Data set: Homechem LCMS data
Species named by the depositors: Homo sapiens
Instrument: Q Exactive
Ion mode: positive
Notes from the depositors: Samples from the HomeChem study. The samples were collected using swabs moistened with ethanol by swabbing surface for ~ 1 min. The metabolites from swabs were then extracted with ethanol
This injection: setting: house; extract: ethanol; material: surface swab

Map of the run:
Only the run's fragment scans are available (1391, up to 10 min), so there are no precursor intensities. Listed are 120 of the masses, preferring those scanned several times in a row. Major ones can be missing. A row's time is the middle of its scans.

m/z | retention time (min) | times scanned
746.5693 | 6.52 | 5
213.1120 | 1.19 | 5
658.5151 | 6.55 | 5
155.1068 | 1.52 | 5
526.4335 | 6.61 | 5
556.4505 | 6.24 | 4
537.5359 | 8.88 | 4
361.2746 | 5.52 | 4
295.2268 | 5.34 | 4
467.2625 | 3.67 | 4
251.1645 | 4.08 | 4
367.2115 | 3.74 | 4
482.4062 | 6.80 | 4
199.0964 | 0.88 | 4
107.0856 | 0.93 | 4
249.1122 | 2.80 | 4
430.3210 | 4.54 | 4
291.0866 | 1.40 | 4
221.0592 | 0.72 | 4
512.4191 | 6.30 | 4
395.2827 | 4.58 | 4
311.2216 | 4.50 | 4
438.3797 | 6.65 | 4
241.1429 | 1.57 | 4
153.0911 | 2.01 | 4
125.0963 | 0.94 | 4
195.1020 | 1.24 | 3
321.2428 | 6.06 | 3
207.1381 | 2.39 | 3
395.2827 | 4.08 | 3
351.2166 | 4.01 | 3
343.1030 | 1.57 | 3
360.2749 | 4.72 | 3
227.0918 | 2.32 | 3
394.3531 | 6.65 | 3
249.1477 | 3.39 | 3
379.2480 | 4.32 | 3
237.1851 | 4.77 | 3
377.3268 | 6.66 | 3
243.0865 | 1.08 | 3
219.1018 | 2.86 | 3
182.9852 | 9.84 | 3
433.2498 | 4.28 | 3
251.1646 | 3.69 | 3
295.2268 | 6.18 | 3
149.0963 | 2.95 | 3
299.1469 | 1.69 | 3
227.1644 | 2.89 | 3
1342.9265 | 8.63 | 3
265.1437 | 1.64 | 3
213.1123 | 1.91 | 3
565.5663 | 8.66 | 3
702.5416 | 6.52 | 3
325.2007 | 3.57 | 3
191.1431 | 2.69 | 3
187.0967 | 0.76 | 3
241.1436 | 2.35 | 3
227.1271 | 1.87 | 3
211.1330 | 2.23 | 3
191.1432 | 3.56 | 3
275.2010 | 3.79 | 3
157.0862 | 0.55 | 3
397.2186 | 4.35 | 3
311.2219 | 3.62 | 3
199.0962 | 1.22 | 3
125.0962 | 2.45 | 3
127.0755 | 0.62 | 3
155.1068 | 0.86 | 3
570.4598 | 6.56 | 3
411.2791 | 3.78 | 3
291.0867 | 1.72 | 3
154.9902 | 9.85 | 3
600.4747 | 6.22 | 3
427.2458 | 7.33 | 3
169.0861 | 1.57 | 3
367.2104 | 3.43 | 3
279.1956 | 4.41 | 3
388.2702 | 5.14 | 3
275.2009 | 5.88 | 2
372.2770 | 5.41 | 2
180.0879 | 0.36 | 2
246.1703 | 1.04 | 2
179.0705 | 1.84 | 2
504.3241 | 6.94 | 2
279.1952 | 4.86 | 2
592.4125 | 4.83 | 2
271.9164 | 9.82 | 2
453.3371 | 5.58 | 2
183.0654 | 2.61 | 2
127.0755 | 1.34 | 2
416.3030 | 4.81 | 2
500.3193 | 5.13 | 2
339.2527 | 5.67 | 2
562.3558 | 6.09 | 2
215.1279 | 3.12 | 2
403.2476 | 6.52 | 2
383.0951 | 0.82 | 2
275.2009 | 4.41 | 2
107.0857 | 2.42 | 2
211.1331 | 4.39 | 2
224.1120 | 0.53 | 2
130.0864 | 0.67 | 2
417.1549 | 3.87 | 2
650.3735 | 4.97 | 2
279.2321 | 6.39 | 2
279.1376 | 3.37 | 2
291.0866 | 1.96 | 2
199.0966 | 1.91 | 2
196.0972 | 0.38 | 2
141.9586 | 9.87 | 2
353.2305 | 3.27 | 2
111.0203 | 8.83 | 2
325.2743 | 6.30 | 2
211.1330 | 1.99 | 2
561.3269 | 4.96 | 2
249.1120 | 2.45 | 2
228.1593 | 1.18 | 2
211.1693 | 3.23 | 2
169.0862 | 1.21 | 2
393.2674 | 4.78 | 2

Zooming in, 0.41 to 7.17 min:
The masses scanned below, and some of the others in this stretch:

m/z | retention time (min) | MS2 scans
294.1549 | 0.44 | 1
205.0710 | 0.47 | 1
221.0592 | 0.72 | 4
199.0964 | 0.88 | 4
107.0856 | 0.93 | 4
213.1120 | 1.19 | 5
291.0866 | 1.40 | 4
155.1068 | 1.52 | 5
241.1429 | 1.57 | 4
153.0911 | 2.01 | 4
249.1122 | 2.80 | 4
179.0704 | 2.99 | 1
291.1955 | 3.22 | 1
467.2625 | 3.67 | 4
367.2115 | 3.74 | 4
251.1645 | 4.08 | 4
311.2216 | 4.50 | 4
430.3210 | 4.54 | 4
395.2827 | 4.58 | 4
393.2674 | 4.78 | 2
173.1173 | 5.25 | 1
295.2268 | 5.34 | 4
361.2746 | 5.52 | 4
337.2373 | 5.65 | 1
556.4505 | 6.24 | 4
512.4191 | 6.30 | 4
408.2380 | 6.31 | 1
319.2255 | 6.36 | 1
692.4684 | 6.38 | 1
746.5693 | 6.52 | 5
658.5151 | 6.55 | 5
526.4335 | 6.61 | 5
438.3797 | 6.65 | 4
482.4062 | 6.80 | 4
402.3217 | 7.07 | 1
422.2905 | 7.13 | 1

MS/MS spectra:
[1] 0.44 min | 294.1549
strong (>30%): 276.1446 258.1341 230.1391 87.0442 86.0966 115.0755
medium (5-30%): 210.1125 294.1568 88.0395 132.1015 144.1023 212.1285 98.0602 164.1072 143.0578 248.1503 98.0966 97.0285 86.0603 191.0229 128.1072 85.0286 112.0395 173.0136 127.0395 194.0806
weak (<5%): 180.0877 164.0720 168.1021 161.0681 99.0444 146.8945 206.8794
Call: C12H24NO7+; most likely C12H23NO7 as [M+H]+. No structure assigned. Class: Carboxylic acids and derivatives.
Fragment ions: 294.1568 C12H24NO7+ precursor | 276.1446 C12H22NO6+ (H2O lost) | 258.1341 C12H20NO5+ (2 H2O lost) | 248.1503 C11H22NO5+ (CH2O2 lost) | 230.1391 C11H20NO4+ (CH2O2 + H2O lost) | 212.1285 C11H18NO3+ | 210.1125 C11H16NO3+ | 194.0806 C10H12NO3+ | 180.0877 C6H14NO5+ (C6H10O2 lost) | 164.1072 C10H14NO+ | 144.1023 C7H14NO2+ (C5H10O5 lost) | 132.1015 C6H14NO2+ (C6H10O5 lost) | 128.1072 C7H14NO+ (C5H10O6 lost) | 127.0395 C6H7O3+ | 115.0755 C6H11O2+ (C6H13NO5 lost) | 112.0395 C5H6NO2+ | 98.0966 C6H12N+ (C6H12O7 lost) | 98.0602 C5H8NO+ (C7H16O6 lost) | 97.0285 C5H5O2+ | 88.0395 C3H6NO2+ | 87.0442 C4H7O2+ | 86.0966 C5H12N+ | 86.0603 C4H8NO+ | 85.0286 C4H5O2+

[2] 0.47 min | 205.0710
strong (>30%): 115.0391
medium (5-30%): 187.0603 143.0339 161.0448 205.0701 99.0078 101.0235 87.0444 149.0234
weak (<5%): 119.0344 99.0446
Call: Composition C8H13O6+; not identified further.
Fragment ions: 205.0701 C8H13O6+ precursor | 187.0603 C8H11O5+ (H2O lost) | 161.0448 C6H9O5+ (C2H4O lost) | 143.0339 C6H7O4+ (C2H6O2 lost) | 119.0344 C4H7O4+ (C4H6O2 lost) | 115.0391 C5H7O3+ (C3H6O3 lost) | 101.0235 C4H5O3+ (C4H8O3 lost) | 99.0078 C4H3O3+ (C4H10O3 lost) | 87.0444 C4H7O2+ (C4H6O4 lost)

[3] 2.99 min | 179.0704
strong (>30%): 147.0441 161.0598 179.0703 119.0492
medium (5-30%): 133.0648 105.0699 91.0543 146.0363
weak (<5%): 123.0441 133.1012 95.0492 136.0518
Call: C10H10O3, seen as [M+H]+. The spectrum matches Coniferyl aldehyde, COc1cc(C=CC=O)ccc1O (MSI level 2). (Phenols).
Fragment ions: 179.0703 C10H11O3+ precursor | 161.0598 C10H9O2+ (H2O lost) | 147.0441 C9H7O2+ coumaroyl acylium | 133.0648 C9H9O+ (CH2O2 lost) | 123.0441 C7H7O2+ from *c1ccc(O)c(OC)c1 | 119.0492 C8H7O+ (C2H4O2 lost) | 105.0699 C8H9+ (C2H2O3 lost) | 95.0492 C6H7O+ (C4H4O2 lost) | 91.0543 C7H7+ benzyl/tropylium

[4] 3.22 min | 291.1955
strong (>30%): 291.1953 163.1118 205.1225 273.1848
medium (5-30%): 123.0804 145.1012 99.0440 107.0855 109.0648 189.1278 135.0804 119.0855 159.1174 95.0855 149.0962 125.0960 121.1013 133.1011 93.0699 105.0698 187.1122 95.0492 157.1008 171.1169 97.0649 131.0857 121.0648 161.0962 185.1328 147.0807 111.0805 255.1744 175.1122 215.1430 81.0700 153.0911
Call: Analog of Isopetasol (CC(C)=C1CC2(C)C(=CC1=O)CCC(O)C2C); mass difference +56.0262, +C3H4O. So [M+H]+ of C18H26O3. Treat the relationship as a lead only.
Fragment ions: 291.1953 C18H27O3+ precursor | 273.1848 C18H25O2+ (H2O lost) | 255.1744 C18H23O+ (2 H2O lost) | 215.1430 C15H19O+ (C3H8O2 lost) | 205.1225 C13H17O2+ (C5H10O lost) | 189.1278 C13H17O+ (C5H10O2 lost) | 187.1122 C13H15O+ (C5H12O2 lost) | 175.1122 C12H15O+ (C6H12O2 lost) | 171.1169 C13H15+ (C5H12O3 lost) | 163.1118 C11H15O+ (C7H12O2 lost) | 161.0962 C11H13O+ (C7H14O2 lost) | 159.1174 C12H15+ (C6H12O3 lost) | 157.1008 C12H13+ (C6H14O3 lost) | 153.0911 C9H13O2+ (C9H14O lost) | 149.0962 C10H13O+ (C8H14O2 lost) | 147.0807 C10H11O+ (C8H16O2 lost) | 145.1012 C11H13+ (C7H14O3 lost) | 131.0857 C10H11+ (C8H16O3 lost) | 121.0648 C8H9O+ (C10H18O2 lost) | 119.0855 C9H11+ (C9H16O3 lost) | 111.0805 C7H11O+ (C11H16O2 lost) | 109.0648 C7H9O+ (C11H18O2 lost) | 107.0855 C8H11+ (C10H16O3 lost) | 105.0698 C8H9+ (C10H18O3 lost) | 99.0440 C5H7O2+ (C13H20O lost) | 97.0649 C6H9O+ (C12H18O2 lost) | 95.0855 C7H11+ (C11H16O3 lost) | 95.0492 C6H7O+ (C12H20O2 lost) | 93.0699 C7H9+ (C11H18O3 lost) | 81.0700 C6H9+

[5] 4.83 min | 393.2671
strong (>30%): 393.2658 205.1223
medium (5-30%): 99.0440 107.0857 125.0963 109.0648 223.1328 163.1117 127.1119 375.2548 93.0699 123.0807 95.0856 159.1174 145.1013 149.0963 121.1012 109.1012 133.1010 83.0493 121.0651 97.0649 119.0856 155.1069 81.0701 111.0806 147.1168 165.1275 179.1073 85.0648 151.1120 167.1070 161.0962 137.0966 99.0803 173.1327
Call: Formula C20H40O5S ([M+H]+), rings plus double bonds: 1. No structure assigned.
Fragment ions: 393.2658 C20H41O5S+ precursor | 205.1223 C13H17O2+ | 179.1073 C11H15O2+ | 173.1327 C13H17+ | 167.1070 C10H15O2+ | 165.1275 C11H17O+ | 163.1117 C11H15O+ | 161.0962 C11H13O+ | 159.1174 C12H15+ | 155.1069 C9H15O2+ | 151.1120 C10H15O+ | 149.0963 C10H13O+ | 147.1168 C11H15+ | 145.1013 C11H13+ | 137.0966 C9H13O+ | 127.1119 C8H15O+ | 121.0651 C8H9O+ | 119.0856 C9H11+ | 111.0806 C7H11O+ | 109.1012 C8H13+ | 109.0648 C7H9O+ | 107.0857 C8H11+ | 99.0803 C6H11O+ | 99.0440 C5H7O2+ | 97.0649 C6H9O+ | 95.0856 C7H11+ | 93.0699 C7H9+ | 85.0648 C5H9O+ | 83.0493 C5H7O+ | 81.0701 C6H9+

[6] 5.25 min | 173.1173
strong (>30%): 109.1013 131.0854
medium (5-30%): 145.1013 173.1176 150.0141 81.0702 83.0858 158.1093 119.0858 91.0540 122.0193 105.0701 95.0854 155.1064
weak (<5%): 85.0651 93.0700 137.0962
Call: C9H17O3+; most likely C9H16O3 as [M+H]+. No structure assigned.
Fragment ions: 173.1176 C9H17O3+ precursor | 155.1064 C9H15O2+ (H2O lost) | 119.0858 C9H11+ (3 H2O lost) | 109.1013 C8H13+ (CH2O2 + H2O lost) | 105.0701 C8H9+ | 95.0854 C7H11+ (C2H6O3 lost) | 91.0540 C7H7+ | 83.0858 C6H11+ (C3H6O3 lost) | 81.0702 C6H9+ (C3H8O3 lost)
Ranked candidates for C9H16O3 [M+H]+: 0.08 FA 9:1+1O, O=CCCCCCCCC(=O)O | 0.03 8-oxo-nonanoic acid, CC(=O)CCCCCCC(=O)O | 0.89 other

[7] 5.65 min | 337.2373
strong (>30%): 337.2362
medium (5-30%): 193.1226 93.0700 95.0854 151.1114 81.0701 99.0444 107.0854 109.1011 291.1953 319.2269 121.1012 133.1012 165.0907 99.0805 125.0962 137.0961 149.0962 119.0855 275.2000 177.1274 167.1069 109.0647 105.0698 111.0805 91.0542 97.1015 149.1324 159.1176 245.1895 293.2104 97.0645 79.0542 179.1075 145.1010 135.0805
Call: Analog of 5-(1,2,4a,5-tetramethyl-7-oxo-3,4,8,8a-tetrahydro-2H-naphthalen-1-yl)-3-methylpentanoic acid (CC1=CC(=O)CC2C1(C)CCC(C)C2(C)CCC(C)CC(=O)O); mass difference +15.9949, +O. Ion C20H33O4+, neutral C20H32O4. The formula is firmer than the structure.
Fragment ions: 337.2362 C20H33O4+ precursor | 193.1226 C12H17O2+ (C8H16O2 lost) | 179.1075 C11H15O2+ (C9H18O2 lost) | 177.1274 C12H17O+ (C8H16O3 lost) | 167.1069 C10H15O2+ (C10H18O2 lost) | 165.0907 C10H13O2+ (C10H20O2 lost) | 159.1176 C12H15+ (C8H18O4 lost) | 151.1114 C10H15O+ (C10H18O3 lost) | 149.1324 C11H17+ (C9H16O4 lost) | 149.0962 C10H13O+ (C10H20O3 lost) | 145.1010 C11H13+ (C9H20O4 lost) | 137.0961 C9H13O+ | 119.0855 C9H11+ | 111.0805 C7H11O+ | 109.1011 C8H13+ | 109.0647 C7H9O+ | 107.0854 C8H11+ | 105.0698 C8H9+ | 99.0805 C6H11O+ | 99.0444 C5H7O2+ | 97.1015 C7H13+ | 97.0645 C6H9O+ | 95.0854 C7H11+ | 93.0700 C7H9+ | 91.0542 C7H7+ | 81.0701 C6H9+ | 79.0542 C6H7+

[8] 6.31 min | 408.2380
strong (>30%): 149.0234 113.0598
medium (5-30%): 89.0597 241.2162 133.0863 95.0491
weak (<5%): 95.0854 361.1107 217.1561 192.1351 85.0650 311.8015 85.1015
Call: Composition C22H34NO6+; not identified further.
Fragment ions: 241.2162 C15H29O2+ (C7H5NO4 lost) | 149.0234 C8H5O3+ | 113.0598 C6H9O2+ | 95.0854 C7H11+ | 95.0491 C6H7O+

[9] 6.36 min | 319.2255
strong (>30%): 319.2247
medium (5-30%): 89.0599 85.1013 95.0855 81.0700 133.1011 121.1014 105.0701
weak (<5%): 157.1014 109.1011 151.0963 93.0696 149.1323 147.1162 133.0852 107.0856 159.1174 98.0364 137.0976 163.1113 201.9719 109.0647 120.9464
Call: Composition C18H32NaO3+; not identified further. Another ion of the same compound would help confirm this.
Fragment ions: 319.2247 C18H32NaO3+ precursor | 163.1113 C11H15O+ | 159.1174 C12H15+ | 157.1014 C12H13+ | 149.1323 C11H17+ (C7H15NaO3 lost) | 147.1162 C11H15+ | 109.1011 C8H13+ | 109.0647 C7H9O+ | 107.0856 C8H11+ | 105.0701 C8H9+ | 95.0855 C7H11+ | 93.0696 C7H9+ | 85.1013 C6H13+ | 81.0700 C6H9+

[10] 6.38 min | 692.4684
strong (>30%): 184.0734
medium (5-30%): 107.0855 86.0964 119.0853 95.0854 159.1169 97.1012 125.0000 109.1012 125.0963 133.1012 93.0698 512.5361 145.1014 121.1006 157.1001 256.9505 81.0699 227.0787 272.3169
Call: The ion is best explained as C39H67NO7P+.
Fragment ions: 184.0734 C5H15NO4P+ | 159.1169 C12H15+ | 145.1014 C11H13+ | 125.0000 C2H6O4P+ | 119.0853 C9H11+ | 109.1012 C8H13+ | 107.0855 C8H11+ | 97.1012 C7H13+ | 95.0854 C7H11+ | 93.0698 C7H9+ | 86.0964 C5H12N+ | 81.0699 C6H9+

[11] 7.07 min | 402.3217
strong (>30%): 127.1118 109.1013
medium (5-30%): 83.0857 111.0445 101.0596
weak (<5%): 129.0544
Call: Ion formula probably C22H44NO5+.
Fragment ions: 127.1118 C8H15O+ | 111.0445 C6H7O2+ | 109.1013 C8H13+ | 101.0596 C5H9O2+ | 83.0857 C6H11+

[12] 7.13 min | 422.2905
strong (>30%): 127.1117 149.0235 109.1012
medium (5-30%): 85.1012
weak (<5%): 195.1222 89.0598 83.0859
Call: Ion formula probably C24H40NO5+.
Fragment ions: 195.1222 C8H19O5+ | 149.0235 C8H5O3+ | 127.1117 C8H15O+ | 109.1012 C8H13+ | 85.1012 C6H13+

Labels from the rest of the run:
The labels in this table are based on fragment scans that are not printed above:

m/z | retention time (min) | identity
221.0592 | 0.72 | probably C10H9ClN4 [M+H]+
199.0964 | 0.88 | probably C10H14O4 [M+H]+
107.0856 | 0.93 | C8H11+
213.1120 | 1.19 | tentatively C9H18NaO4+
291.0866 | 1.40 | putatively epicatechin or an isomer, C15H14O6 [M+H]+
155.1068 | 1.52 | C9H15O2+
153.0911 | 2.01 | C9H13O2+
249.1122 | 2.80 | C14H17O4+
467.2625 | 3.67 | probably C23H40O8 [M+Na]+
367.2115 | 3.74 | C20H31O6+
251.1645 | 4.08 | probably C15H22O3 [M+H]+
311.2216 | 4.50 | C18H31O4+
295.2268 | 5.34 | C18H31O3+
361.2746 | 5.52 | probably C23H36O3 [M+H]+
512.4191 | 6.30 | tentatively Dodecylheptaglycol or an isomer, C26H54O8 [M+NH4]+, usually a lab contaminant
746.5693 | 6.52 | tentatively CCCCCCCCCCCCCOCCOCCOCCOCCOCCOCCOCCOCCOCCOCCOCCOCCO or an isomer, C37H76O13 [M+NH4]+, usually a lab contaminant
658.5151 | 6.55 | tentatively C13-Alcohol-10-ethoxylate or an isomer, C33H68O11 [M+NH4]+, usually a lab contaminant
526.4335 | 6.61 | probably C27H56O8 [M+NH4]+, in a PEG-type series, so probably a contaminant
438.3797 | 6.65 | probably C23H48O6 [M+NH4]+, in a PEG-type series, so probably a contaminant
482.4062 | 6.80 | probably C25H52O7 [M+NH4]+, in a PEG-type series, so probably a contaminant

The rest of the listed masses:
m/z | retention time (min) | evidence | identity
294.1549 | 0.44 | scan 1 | probably C12H23NO7 [M+H]+
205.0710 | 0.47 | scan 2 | C8H13O6+
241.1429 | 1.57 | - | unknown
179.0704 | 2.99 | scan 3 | putatively Coniferyl aldehyde, C10H10O3 [M+H]+
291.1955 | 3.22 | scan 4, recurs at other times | probably C18H26O3 [M+H]+ (perhaps background, or a peak's tail)
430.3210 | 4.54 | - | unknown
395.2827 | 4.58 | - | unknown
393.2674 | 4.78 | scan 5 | probably C20H40O5S [M+H]+
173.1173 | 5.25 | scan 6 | probably C9H16O3 [M+H]+
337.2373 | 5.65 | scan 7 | C20H33O4+
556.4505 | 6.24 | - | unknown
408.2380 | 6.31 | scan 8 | C22H34NO6+
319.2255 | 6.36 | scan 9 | probably C18H32NaO3+
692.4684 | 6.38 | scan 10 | C39H67NO7P+
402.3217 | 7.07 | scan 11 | tentatively C22H44NO5+
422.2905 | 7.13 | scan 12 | tentatively C24H40NO5+